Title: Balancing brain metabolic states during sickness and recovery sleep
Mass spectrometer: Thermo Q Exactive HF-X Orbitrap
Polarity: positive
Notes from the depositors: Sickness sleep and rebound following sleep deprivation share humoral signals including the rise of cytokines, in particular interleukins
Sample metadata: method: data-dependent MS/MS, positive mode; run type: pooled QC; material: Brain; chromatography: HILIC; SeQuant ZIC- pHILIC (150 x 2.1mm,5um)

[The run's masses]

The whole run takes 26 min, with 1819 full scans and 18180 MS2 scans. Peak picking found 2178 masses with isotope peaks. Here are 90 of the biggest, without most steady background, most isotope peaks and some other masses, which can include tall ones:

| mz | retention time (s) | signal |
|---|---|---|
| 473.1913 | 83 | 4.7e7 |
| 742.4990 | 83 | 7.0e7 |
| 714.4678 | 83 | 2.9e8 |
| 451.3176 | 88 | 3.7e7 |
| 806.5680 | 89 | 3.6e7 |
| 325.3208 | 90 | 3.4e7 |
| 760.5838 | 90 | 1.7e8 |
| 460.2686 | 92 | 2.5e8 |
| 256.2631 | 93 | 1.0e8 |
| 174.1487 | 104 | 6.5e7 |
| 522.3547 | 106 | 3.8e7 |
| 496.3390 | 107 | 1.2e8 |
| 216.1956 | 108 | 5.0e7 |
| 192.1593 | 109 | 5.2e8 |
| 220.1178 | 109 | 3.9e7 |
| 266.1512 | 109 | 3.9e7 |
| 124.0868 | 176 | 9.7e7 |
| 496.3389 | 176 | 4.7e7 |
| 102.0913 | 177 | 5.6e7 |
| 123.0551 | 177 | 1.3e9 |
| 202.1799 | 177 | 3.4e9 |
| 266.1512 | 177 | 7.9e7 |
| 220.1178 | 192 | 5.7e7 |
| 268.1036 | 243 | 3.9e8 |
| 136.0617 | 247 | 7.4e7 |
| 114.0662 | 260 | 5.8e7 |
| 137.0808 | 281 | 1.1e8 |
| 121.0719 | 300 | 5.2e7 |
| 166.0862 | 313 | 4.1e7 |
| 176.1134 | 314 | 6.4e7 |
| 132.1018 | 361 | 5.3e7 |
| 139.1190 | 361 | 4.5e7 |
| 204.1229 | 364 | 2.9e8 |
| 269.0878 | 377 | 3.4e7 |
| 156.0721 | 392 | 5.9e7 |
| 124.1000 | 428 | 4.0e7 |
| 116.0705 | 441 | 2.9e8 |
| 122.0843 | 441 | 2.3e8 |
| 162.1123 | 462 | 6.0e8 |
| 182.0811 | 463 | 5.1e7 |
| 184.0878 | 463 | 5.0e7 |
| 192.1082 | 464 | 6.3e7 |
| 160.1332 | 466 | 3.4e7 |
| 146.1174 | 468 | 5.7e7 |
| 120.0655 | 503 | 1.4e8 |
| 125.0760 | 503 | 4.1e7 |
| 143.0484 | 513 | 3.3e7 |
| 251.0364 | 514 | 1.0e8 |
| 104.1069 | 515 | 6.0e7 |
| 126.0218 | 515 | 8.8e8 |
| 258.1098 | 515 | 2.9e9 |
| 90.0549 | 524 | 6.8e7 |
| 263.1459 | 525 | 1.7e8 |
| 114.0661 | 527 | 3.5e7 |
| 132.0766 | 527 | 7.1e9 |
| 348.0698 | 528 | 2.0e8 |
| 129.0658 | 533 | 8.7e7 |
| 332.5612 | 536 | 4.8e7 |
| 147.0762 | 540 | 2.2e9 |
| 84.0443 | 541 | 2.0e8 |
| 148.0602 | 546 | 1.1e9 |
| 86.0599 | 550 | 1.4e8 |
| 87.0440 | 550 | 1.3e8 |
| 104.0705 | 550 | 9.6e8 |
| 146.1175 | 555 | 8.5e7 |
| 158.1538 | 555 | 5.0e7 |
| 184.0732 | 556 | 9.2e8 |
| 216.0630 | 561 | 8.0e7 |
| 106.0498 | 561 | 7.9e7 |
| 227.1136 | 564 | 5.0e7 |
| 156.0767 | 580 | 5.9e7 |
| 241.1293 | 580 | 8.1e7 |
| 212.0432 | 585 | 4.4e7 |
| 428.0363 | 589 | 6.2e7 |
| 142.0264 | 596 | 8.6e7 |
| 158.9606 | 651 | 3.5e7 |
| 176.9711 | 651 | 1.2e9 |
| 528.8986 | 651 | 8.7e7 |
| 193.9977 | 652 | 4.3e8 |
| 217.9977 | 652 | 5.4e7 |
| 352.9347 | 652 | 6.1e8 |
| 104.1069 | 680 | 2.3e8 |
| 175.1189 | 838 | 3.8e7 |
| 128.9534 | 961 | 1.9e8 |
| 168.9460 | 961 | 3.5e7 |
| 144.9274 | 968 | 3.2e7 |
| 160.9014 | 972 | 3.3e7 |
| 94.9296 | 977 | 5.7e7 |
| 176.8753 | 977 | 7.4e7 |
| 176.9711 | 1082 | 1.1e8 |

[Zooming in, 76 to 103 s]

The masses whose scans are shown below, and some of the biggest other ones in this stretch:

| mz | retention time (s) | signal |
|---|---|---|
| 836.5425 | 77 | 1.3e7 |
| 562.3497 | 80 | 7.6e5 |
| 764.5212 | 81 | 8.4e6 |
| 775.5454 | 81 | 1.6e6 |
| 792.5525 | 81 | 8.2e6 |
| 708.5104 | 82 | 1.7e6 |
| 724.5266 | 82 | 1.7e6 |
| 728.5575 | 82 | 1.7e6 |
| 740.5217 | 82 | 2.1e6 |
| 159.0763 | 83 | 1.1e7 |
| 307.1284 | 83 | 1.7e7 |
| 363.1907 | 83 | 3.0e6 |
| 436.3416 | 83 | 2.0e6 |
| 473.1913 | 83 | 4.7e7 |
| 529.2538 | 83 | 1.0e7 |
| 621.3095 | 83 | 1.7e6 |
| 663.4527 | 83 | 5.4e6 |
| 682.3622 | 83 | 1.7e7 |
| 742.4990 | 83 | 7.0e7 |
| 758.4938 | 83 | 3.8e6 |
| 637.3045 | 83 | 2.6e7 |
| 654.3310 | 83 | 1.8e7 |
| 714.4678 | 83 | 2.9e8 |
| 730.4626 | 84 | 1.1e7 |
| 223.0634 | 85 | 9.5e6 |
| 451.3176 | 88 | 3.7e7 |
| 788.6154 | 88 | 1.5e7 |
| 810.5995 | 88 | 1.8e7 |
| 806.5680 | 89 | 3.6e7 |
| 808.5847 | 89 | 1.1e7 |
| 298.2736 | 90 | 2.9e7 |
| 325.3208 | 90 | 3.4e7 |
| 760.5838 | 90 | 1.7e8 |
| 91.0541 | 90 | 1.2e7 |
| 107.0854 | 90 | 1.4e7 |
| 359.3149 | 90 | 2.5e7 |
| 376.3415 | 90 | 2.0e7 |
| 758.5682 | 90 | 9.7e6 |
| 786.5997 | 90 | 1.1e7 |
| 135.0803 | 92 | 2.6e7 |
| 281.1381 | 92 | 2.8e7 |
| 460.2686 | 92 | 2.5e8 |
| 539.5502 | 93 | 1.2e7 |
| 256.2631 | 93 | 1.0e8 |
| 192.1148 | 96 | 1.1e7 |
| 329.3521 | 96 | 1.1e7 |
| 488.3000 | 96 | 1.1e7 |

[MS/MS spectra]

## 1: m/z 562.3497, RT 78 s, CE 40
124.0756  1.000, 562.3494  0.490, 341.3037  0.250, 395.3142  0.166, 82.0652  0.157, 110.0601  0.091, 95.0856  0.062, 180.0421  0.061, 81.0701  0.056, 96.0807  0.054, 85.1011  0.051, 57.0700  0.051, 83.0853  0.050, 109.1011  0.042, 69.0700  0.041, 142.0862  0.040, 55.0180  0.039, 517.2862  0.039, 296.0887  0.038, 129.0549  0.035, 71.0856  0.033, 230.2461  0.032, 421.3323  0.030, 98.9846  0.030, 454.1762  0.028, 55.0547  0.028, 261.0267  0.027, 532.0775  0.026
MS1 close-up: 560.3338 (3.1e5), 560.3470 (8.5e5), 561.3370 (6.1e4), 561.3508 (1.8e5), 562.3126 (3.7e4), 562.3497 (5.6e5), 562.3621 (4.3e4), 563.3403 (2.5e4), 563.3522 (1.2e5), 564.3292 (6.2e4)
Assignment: Ranked ion formulas (unconfirmed): C28H53NO8P+ 0.61. The first would be C28H52NO8P as [M+H]+. If C28H53NO8P+: peaks explained: 395.3142 C24H43O4+, 341.3037 C21H41O3+, 180.0421 C5H11NO4P+, 142.0862 C7H12NO2+, 124.0756 C7H10NO+, 110.0601 C6H8NO+, 109.1011 C8H13+, 96.0807 C6H10N+, 95.0856 C7H11+, 85.1011 C6H13+, 83.0853 C6H11+, 82.0652 C5H8N+, 81.0701 C6H9+, 69.0700 C5H9+, 57.0700 C4H9+.

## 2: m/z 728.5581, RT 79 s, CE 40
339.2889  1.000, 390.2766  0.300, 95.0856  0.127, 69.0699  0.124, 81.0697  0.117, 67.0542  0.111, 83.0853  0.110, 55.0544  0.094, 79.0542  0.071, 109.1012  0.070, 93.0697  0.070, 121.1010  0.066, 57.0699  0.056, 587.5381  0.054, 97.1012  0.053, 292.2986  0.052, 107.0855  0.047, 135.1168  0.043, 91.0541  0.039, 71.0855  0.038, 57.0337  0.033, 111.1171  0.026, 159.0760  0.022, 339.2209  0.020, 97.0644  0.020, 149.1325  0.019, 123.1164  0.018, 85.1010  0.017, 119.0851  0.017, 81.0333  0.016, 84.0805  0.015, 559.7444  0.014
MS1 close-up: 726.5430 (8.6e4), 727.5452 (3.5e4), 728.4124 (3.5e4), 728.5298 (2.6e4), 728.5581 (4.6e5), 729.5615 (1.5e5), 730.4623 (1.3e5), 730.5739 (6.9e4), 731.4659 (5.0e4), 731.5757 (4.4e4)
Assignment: Ion C41H79NO7P+, likely [M+H]+ of C41H78NO7P; structure open. Class: Glycerophospholipids.
Peak assignments:
- 55.0544 C4H7+
- 57.0699 C4H9+
- 67.0542 C5H7+
- 69.0699 C5H9+
- 79.0542 C6H7+
- 81.0697 C6H9+
- 83.0853 C6H11+
- 93.0697 C7H9+
- 95.0856 C7H11+
- 97.1012 C7H13+
- 107.0855 C8H11+
- 109.1012 C8H13+
- 121.1010 C9H13+
- 135.1168 C10H15+
- 292.2986 C20H38N+
- 339.2889 C21H39O3+
- 390.2766 C20H41NO4P+
- 587.5381 C39H71O3+

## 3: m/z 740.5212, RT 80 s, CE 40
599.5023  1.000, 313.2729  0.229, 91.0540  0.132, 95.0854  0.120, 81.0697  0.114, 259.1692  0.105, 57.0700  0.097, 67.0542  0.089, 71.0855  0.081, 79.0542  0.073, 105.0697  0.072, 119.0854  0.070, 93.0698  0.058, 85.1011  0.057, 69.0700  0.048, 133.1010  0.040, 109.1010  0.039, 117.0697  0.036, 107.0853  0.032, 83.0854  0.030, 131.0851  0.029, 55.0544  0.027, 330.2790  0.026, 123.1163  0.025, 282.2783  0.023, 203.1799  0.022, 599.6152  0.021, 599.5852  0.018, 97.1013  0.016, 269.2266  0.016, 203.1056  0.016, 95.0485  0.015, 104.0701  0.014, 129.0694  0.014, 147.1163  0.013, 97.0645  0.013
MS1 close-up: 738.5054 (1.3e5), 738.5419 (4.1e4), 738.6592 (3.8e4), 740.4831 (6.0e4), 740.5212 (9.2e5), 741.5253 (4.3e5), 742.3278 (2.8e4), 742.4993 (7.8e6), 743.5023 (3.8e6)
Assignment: phosphatidylethanolamine; PE 36:4; C41H74NO8P; [M+H]+.
Peak assignments:
- 57.0700 C4H9+
- 67.0542 C5H7+
- 69.0700 C5H9+
- 71.0855 C5H11+
- 79.0542 C6H7+
- 81.0697 C6H9+
- 85.1011 C6H13+
- 91.0540 C7H7+
- 93.0698 C7H9+
- 95.0854 C7H11+
- 105.0697 C8H9+
- 119.0854 C9H11+
- 259.1692 C17H23O2+
- 313.2729 C19H37O3+
- 599.5023 C39H67O4+

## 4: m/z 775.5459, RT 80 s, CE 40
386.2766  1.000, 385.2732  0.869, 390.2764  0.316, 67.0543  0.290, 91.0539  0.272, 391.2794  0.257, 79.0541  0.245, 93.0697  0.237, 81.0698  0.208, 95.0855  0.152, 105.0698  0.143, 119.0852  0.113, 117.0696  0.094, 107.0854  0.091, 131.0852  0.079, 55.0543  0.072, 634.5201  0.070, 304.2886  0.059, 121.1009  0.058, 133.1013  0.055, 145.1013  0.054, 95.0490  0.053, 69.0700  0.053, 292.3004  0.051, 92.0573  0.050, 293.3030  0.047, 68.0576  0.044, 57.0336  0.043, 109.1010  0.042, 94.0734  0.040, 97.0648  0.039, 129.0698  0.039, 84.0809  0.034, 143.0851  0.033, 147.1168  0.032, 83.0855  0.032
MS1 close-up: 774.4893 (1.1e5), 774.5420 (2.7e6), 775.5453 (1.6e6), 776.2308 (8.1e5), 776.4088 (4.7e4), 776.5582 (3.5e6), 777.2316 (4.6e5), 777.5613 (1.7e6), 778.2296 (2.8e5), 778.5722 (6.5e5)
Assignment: Ion formula C45H77NO7P+; adduct and structure open. What was isolated is the M+1 isotope of that ion.

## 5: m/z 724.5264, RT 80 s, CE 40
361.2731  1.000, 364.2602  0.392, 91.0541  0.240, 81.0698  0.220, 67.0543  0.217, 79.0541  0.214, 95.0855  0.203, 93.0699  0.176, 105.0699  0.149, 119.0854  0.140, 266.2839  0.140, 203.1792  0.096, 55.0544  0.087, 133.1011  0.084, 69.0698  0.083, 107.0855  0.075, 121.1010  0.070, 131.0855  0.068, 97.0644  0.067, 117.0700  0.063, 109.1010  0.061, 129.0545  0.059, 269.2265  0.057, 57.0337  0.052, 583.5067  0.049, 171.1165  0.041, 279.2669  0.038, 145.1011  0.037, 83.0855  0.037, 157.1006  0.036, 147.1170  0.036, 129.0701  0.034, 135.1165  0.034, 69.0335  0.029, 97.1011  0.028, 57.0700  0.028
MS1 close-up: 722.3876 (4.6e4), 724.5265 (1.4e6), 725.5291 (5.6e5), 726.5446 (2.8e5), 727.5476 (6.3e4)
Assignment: Ion formula C41H75NO7P+; adduct and structure open.
Peak assignments:
- 55.0544 C4H7+
- 57.0337 C3H5O+
- 67.0543 C5H7+
- 69.0698 C5H9+
- 79.0541 C6H7+
- 81.0698 C6H9+
- 91.0541 C7H7+
- 93.0699 C7H9+
- 95.0855 C7H11+
- 97.0644 C6H9O+
- 105.0699 C8H9+
- 107.0855 C8H11+
- 109.1010 C8H13+
- 117.0700 C9H9+
- 119.0854 C9H11+
- 121.1010 C9H13+
- 129.0545 C6H9O3+
- 131.0855 C10H11+
- 133.1011 C10H13+
- 171.1165 C13H15+
- 203.1792 C15H23+
- 266.2839 C18H36N+
- 269.2265 C20H29+
- 361.2731 C23H37O3+
- 364.2602 C18H39NO4P+
- 583.5067 C39H67O3+

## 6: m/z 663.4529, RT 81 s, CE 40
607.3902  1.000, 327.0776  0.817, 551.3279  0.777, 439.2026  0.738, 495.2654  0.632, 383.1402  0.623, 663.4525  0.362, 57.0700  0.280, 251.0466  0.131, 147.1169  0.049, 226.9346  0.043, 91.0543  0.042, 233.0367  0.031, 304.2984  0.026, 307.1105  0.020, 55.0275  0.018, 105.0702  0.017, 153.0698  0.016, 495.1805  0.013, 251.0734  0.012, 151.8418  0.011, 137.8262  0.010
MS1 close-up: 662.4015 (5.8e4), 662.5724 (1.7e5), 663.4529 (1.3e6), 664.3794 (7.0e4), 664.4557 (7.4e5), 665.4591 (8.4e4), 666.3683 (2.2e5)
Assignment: Ion C42H64O4P+; neutral C42H63O4P, RDBE 12; structure open.
Peak assignments:
- 57.0700 C4H9+
- 91.0543 C7H7+
- 147.1169 C11H15+
- 251.0466 C12H12O4P+
- 327.0776 C18H16O4P+
- 383.1402 C22H24O4P+
- 439.2026 C26H32O4P+
- 495.2654 C30H40O4P+
- 551.3279 C34H48O4P+
- 607.3902 C38H56O4P+ loss of C4H8
- 663.4525 C42H64O4P+ (precursor)

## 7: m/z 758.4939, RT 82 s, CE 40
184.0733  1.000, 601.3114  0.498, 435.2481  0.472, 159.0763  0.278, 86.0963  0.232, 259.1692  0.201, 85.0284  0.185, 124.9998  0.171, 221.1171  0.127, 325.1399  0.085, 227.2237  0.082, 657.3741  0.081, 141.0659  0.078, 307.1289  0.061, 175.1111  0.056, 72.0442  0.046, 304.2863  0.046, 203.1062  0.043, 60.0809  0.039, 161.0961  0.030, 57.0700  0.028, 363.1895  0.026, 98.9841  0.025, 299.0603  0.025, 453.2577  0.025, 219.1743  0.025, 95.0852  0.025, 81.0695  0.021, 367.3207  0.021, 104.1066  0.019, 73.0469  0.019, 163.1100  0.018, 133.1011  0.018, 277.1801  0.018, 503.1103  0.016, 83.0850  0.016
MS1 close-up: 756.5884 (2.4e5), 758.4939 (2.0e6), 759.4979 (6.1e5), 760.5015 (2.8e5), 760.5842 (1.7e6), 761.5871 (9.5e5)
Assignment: Ranked ion formulas (unconfirmed): C42H68N3O9+ 0.20. By mass alone: 159.0763 C6H11N2O3+, 141.0659 C6H9N2O2+, 86.0963 C5H12N+, 85.0284 C4H5O2+. Possible markers: 85.0284 (the acylcarnitine marker).

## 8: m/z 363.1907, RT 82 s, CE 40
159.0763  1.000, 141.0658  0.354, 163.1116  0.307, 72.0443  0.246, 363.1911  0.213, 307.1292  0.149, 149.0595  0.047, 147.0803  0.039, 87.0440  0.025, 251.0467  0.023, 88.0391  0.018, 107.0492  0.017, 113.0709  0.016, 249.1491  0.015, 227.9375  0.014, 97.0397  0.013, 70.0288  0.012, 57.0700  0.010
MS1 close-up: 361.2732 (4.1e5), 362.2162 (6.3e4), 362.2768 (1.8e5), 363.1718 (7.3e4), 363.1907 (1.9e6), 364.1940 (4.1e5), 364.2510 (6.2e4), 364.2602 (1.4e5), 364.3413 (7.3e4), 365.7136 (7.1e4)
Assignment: Tentative composition C19H27N2O5+. This ion alone may not settle the call.
Peak assignments:
- 72.0443 C3H6NO+
- 141.0658 C6H9N2O2+
- 149.0595 C9H9O2+
- 159.0763 C6H11N2O3+
- 163.1116 C11H15O+
- 307.1292 C15H19N2O5+ loss of C4H8
- 363.1911 C19H27N2O5+ (precursor)

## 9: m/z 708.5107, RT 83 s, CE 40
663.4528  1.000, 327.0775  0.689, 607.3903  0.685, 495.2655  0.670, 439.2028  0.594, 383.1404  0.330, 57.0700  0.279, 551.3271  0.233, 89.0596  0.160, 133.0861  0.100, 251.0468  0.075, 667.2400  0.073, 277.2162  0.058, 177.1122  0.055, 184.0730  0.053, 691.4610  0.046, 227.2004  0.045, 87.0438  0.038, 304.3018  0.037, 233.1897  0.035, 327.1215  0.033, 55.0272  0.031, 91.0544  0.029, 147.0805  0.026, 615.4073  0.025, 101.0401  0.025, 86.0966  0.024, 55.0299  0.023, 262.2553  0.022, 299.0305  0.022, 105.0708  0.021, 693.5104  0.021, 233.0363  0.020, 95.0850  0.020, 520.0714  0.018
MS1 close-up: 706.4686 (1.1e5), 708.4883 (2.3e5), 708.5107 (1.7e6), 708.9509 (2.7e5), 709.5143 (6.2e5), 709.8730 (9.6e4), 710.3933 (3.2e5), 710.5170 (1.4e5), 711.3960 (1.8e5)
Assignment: Ranked ion formulas (unconfirmed): C44H71NO4P+ 0.14. Neutral losses: C2H7N to 663.4528. By mass alone: 133.0861 C6H13O3+, 89.0596 C4H9O2+, 57.0700 C4H9+. Possible markers: 89.0596 (polyethylene glycol unit).

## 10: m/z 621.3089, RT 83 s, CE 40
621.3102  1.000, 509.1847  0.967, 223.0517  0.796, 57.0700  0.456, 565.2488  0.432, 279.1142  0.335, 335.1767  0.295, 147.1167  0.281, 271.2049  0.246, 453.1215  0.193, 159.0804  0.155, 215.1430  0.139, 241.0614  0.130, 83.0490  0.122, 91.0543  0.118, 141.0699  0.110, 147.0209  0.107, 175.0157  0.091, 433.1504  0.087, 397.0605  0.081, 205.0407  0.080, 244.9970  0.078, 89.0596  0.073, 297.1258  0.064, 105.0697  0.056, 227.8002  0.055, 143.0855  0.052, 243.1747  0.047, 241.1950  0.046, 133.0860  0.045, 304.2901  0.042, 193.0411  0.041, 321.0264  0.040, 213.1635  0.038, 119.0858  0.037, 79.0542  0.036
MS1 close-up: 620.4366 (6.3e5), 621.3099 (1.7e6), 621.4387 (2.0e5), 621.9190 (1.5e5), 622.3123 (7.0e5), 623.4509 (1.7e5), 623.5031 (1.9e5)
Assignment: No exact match. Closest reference: Bis (2,4-di-tert-butylphenyl) pentaerythritol diphosphite, CC(C)(C)c1ccc(OP2OCC3(CO2)COP(Oc2ccc(C(C)(C)C)cc2C(C)(C)C)OC3)c(C(C)(C)C)c1 ([M+H]+ 605.3155), shifted by +15.9949 (+O). 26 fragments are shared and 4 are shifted. That gives C33H50O7P2 ([M+H]+). The link is tentative.
Peak assignments:
- 57.0700 C4H9+
- 83.0490 C5H7O+
- 91.0543 C7H7+
- 105.0697 C8H9+
- 119.0858 C9H11+
- 141.0699 C11H9+
- 143.0855 C11H11+
- 147.0209 C5H8O3P+
- 147.1167 C11H15+
- 159.0804 C11H11O+
- 175.0157 C6H8O4P+
- 213.1635 C16H21+
- 215.1430 C15H19O+
- 223.0517 C11H12O3P+
- 241.0614 C11H14O4P+
- 243.1747 C17H23O+
- 271.2049 C19H27O+
- 279.1142 C15H20O3P+
- 297.1258 C15H22O4P+
- 335.1767 C19H28O3P+
- 453.1215 C21H27O7P2+
- 509.1847 C25H35O7P2+
- 621.3102 C33H51O7P2+ (precursor)

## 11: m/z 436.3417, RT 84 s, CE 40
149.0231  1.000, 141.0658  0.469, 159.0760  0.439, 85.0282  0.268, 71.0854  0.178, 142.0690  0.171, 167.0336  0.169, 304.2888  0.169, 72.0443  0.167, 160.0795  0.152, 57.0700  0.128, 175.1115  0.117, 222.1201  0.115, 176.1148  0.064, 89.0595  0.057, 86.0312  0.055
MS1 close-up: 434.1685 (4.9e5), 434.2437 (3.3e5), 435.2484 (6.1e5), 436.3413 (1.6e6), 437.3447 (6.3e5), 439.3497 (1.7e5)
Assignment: [M+NH4]+ of C26H42O4; a weak lead is Diisononyl phthalate, CC(C)CCCCCCOC(=O)c1ccccc1C(=O)OCCCCCCC(C)C or something close to it. Class: Benzene and substituted derivatives.
Candidates for C26H42O4 [M+NH4]+, with the chance of each:
- 39% Diisononyl phthalate, CC(C)CCCCCCOC(=O)c1ccccc1C(=O)OCCCCCCC(C)C
- 6% Dinonyl phthalate, CCCCCCCCCOC(=O)c1ccccc1C(=O)OCCCCCCCCC
- 5% Octyl decyl phthalate, CCCCCCCCCCOC(=O)c1ccccc1C(=O)OCCCCCCCC
- 50% not listed
Peak assignments:
- 57.0700 C4H9+
- 71.0854 C5H11+
- 85.0282 C4H5O2+
- 149.0231 C8H5O3+
- 167.0336 C8H7O4+
- 175.1115 C12H15O+

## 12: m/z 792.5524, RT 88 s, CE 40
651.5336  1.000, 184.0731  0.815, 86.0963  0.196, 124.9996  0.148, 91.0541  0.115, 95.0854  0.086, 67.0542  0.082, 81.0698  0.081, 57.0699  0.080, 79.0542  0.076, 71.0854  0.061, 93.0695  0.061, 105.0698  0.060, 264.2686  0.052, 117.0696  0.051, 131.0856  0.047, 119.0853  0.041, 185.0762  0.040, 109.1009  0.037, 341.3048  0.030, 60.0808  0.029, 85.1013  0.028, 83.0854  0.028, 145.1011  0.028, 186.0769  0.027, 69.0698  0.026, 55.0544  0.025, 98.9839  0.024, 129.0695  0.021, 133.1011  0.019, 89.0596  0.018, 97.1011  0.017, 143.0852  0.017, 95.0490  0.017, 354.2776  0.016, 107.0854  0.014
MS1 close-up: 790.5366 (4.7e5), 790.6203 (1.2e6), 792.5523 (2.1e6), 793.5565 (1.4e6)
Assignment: Tentative composition C45H79NO8P+.
Peak assignments:
- 57.0699 C4H9+
- 67.0542 C5H7+
- 71.0854 C5H11+
- 79.0542 C6H7+
- 81.0698 C6H9+
- 86.0963 C5H12N+
- 91.0541 C7H7+
- 93.0695 C7H9+
- 95.0854 C7H11+
- 105.0698 C8H9+
- 117.0696 C9H9+
- 119.0853 C9H11+
- 124.9996 C2H6O4P+
- 131.0856 C10H11+
- 184.0731 C5H15NO4P+
- 264.2686 C18H34N+
- 651.5336 C43H71O4+

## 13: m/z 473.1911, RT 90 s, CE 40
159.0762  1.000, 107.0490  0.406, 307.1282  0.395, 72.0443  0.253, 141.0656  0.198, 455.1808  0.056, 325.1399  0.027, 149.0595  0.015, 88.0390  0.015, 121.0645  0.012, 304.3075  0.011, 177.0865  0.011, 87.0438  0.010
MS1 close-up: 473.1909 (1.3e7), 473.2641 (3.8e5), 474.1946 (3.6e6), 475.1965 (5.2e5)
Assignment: Ion C24H29N2O8+, likely [M+H]+ of C24H28N2O8; structure open.
Candidates for C24H28N2O8 [M+H]+, with the chance of each:
- 20% O=C(CCc1ccc(O)cc1)OCCNC(=O)C(=O)NCCOC(=O)CCc1ccc(O)cc1 (in silico)
- 80% not listed
Peak assignments:
- 72.0443 C3H6NO+
- 107.0490 C7H7O+
- 141.0656 C6H9N2O2+
- 159.0762 C6H11N2O3+
- 307.1282 C15H19N2O5+
- 455.1808 C24H27N2O7+ loss of H2O

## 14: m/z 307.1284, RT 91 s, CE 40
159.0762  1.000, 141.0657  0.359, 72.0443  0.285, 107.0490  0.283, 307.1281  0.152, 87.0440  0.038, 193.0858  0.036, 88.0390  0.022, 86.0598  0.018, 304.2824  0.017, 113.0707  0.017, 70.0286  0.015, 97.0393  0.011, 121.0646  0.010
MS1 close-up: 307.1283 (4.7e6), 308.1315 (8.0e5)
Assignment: Elutes with scan 13, which has this ion among its fragments, so it may be a piece formed before the scan. From this scan alone: Level 4: C15H19N2O5+.
Peak assignments:
- 72.0443 C3H6NO+
- 107.0490 C7H7O+
- 141.0657 C6H9N2O2+
- 159.0762 C6H11N2O3+
- 307.1281 C15H19N2O5+ (precursor)

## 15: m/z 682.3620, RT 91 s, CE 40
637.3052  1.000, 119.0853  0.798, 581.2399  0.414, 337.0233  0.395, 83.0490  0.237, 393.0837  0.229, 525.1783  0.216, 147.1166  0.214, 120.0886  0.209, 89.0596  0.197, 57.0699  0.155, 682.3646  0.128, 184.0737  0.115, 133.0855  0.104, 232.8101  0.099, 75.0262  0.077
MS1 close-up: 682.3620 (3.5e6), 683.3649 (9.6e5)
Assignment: Ranked ion formulas (unconfirmed): C35H56NO10S+ 0.60. If C35H56NO10S+: fragments: 637.3052 C33H49O10S+, 581.2399 C29H41O10S+, 525.1783 C25H33O10S+, 393.0837 C15H21O10S+, 337.0233 C11H13O10S+, 147.1166 C11H15+, 119.0853 C9H11+, 83.0490 C5H7O+, 75.0262 C3H7S+, 57.0699 C4H9+. Neutral losses: C2H7N to 637.3052.

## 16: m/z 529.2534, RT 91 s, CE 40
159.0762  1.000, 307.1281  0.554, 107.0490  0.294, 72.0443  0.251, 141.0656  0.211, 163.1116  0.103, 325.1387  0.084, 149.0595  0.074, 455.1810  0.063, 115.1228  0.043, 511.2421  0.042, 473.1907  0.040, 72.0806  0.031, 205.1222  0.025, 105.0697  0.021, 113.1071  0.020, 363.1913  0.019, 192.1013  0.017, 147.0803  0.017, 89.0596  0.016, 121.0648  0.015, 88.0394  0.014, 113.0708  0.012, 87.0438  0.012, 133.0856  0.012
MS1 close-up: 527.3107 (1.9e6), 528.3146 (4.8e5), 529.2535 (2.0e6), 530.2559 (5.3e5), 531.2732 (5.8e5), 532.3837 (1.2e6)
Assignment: Ion C28H37N2O8+, likely [M+H]+ of C28H36N2O8; structure open.
Candidates for C28H36N2O8 [M+H]+, with the chance of each:
- 19% CC(C)(C)c1cc(CCC(=O)OCCNC(=O)C(=O)NCCOC(=O)CCc2ccc(O)cc2)ccc1O (in silico)
- 81% not listed
Peak assignments:
- 72.0443 C3H6NO+
- 107.0490 C7H7O+
- 115.1228 C6H15N2+
- 141.0656 C6H9N2O2+
- 149.0595 C9H9O2+
- 159.0762 C6H11N2O3+
- 163.1116 C11H15O+
- 307.1281 C15H19N2O5+
- 325.1387 C15H21N2O6+
- 455.1810 C24H27N2O7+ loss of C4H10O
- 473.1907 C24H29N2O8+ loss of C4H8
- 511.2421 C28H35N2O7+ loss of H2O

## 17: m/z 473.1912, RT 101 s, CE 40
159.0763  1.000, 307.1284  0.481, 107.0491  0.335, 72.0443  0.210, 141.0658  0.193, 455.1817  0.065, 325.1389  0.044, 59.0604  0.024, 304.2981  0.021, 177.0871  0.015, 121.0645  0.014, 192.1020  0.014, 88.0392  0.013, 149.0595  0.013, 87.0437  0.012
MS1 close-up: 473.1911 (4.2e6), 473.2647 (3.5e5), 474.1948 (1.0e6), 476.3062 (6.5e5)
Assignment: Ion C24H29N2O8+, likely [M+H]+ of C24H28N2O8; structure open.
Candidates for C24H28N2O8 [M+H]+, with the chance of each:
- 20% O=C(CCc1ccc(O)cc1)OCCNC(=O)C(=O)NCCOC(=O)CCc1ccc(O)cc1 (in silico)
- 80% not listed
Peak assignments:
- 72.0443 C3H6NO+
- 107.0491 C7H7O+
- 141.0658 C6H9N2O2+
- 159.0763 C6H11N2O3+
- 307.1284 C15H19N2O5+
- 325.1389 C15H21N2O6+
- 455.1817 C24H27N2O7+ loss of H2O

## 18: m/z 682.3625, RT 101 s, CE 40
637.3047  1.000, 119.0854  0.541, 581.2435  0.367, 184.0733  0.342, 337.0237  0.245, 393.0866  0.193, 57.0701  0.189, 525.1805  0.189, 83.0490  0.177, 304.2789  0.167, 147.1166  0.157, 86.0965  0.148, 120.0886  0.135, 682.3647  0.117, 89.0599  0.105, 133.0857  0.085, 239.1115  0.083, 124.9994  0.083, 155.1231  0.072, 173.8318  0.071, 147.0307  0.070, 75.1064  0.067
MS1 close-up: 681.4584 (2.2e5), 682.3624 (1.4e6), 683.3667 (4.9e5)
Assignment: Neutral losses: C2H7N to 637.3047. By mass alone: 147.1166 C11H15+, 133.0857 C6H13O3+, 119.0854 C9H11+, 89.0599 C4H9O2+, 86.0965 C5H12N+, 83.0490 C5H7O+, 57.0701 C4H9+.

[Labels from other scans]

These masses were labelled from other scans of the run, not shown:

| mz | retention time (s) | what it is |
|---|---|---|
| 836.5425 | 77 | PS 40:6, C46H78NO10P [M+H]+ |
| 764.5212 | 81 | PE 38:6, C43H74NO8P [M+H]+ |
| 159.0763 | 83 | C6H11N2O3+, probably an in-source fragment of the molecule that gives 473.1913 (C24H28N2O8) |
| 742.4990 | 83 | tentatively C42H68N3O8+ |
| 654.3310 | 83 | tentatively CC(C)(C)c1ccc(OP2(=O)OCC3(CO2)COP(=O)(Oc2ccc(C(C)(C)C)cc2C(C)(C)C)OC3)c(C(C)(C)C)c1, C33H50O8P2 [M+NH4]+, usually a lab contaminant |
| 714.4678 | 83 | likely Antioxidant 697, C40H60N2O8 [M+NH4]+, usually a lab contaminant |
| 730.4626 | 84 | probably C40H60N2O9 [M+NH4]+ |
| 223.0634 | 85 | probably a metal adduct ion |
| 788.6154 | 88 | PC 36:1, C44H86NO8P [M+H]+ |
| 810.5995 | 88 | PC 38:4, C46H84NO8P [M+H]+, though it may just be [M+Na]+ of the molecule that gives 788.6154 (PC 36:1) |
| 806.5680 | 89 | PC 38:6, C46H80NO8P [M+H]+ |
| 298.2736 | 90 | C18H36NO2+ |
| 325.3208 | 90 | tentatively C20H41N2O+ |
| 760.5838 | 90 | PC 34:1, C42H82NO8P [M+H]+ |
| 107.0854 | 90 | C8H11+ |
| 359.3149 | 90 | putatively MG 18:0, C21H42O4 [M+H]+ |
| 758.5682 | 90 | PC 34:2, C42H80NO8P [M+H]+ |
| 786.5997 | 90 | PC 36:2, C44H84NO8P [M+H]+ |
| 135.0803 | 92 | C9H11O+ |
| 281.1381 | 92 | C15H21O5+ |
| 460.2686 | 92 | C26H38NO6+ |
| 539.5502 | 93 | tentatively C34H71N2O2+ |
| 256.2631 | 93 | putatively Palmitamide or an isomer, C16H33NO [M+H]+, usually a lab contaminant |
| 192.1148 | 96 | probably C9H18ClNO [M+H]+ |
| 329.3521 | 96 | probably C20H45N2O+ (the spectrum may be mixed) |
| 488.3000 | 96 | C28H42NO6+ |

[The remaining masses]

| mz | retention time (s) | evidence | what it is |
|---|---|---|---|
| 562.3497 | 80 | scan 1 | not assigned |
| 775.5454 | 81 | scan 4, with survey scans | probably an isotope peak of 774.5421 |
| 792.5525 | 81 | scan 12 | tentatively C45H79NO8P+ |
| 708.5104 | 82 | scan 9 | not assigned |
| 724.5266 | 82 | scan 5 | C41H75NO7P+ |
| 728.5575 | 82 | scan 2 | probably C41H78NO7P [M+H]+ |
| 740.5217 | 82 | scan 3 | PE 36:4, C41H74NO8P [M+H]+ |
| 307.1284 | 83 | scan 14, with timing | C15H19N2O5+, probably an in-source fragment of the molecule that gives 473.1913 (C24H28N2O8) |
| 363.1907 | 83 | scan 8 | tentatively C19H27N2O5+ |
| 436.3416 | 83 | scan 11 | tentatively Diisononyl phthalate or an isomer, C26H42O4 [M+NH4]+, usually a lab contaminant |
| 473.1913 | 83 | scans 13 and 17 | probably C24H28N2O8 [M+H]+ |
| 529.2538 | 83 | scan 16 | probably C28H36N2O8 [M+H]+ |
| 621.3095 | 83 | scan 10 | probably C33H50O7P2 [M+H]+ |
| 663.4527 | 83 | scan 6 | C42H64O4P+ |
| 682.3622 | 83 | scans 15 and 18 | not assigned |
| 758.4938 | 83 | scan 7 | not assigned |
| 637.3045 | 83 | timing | probably [M+H]+ of the molecule that gives 654.3310 (C33H50O8P2), usually a lab contaminant |
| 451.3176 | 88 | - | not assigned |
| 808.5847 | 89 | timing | probably [M+Na]+ of the molecule that gives 786.5997 (PC 36:2) |
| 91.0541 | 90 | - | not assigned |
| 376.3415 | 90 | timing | probably [M+NH4]+ of the molecule that gives 359.3149 (putatively MG 18:0) |

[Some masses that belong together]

- At 83 s, 3 masses probably come from one molecule, C24H28N2O8: 473.1913 [M+H]+, 159.0763 fragment and 307.1284 fragment.
- At 83 s, 2 masses probably come from one molecule, tentatively CC(C)(C)c1ccc(OP2(=O)OCC3(CO2)COP(=O)(Oc2ccc(C(C)(C)C)cc2C(C)(C)C)OC3)c(C(C)(C)C)c1 (C33H50O8P2), usually a lab contaminant: 654.3310 [M+NH4]+ and 637.3045 [M+H]+.
- At 90 s, 2 masses probably come from one molecule, putatively MG 18:0 (C21H42O4): 359.3149 [M+H]+ and 376.3415 [M+NH4]+.
- At 90 s, 2 masses probably come from one molecule, PC 36:2 (C44H84NO8P): 786.5997 [M+H]+ and 808.5847 [M+Na]+.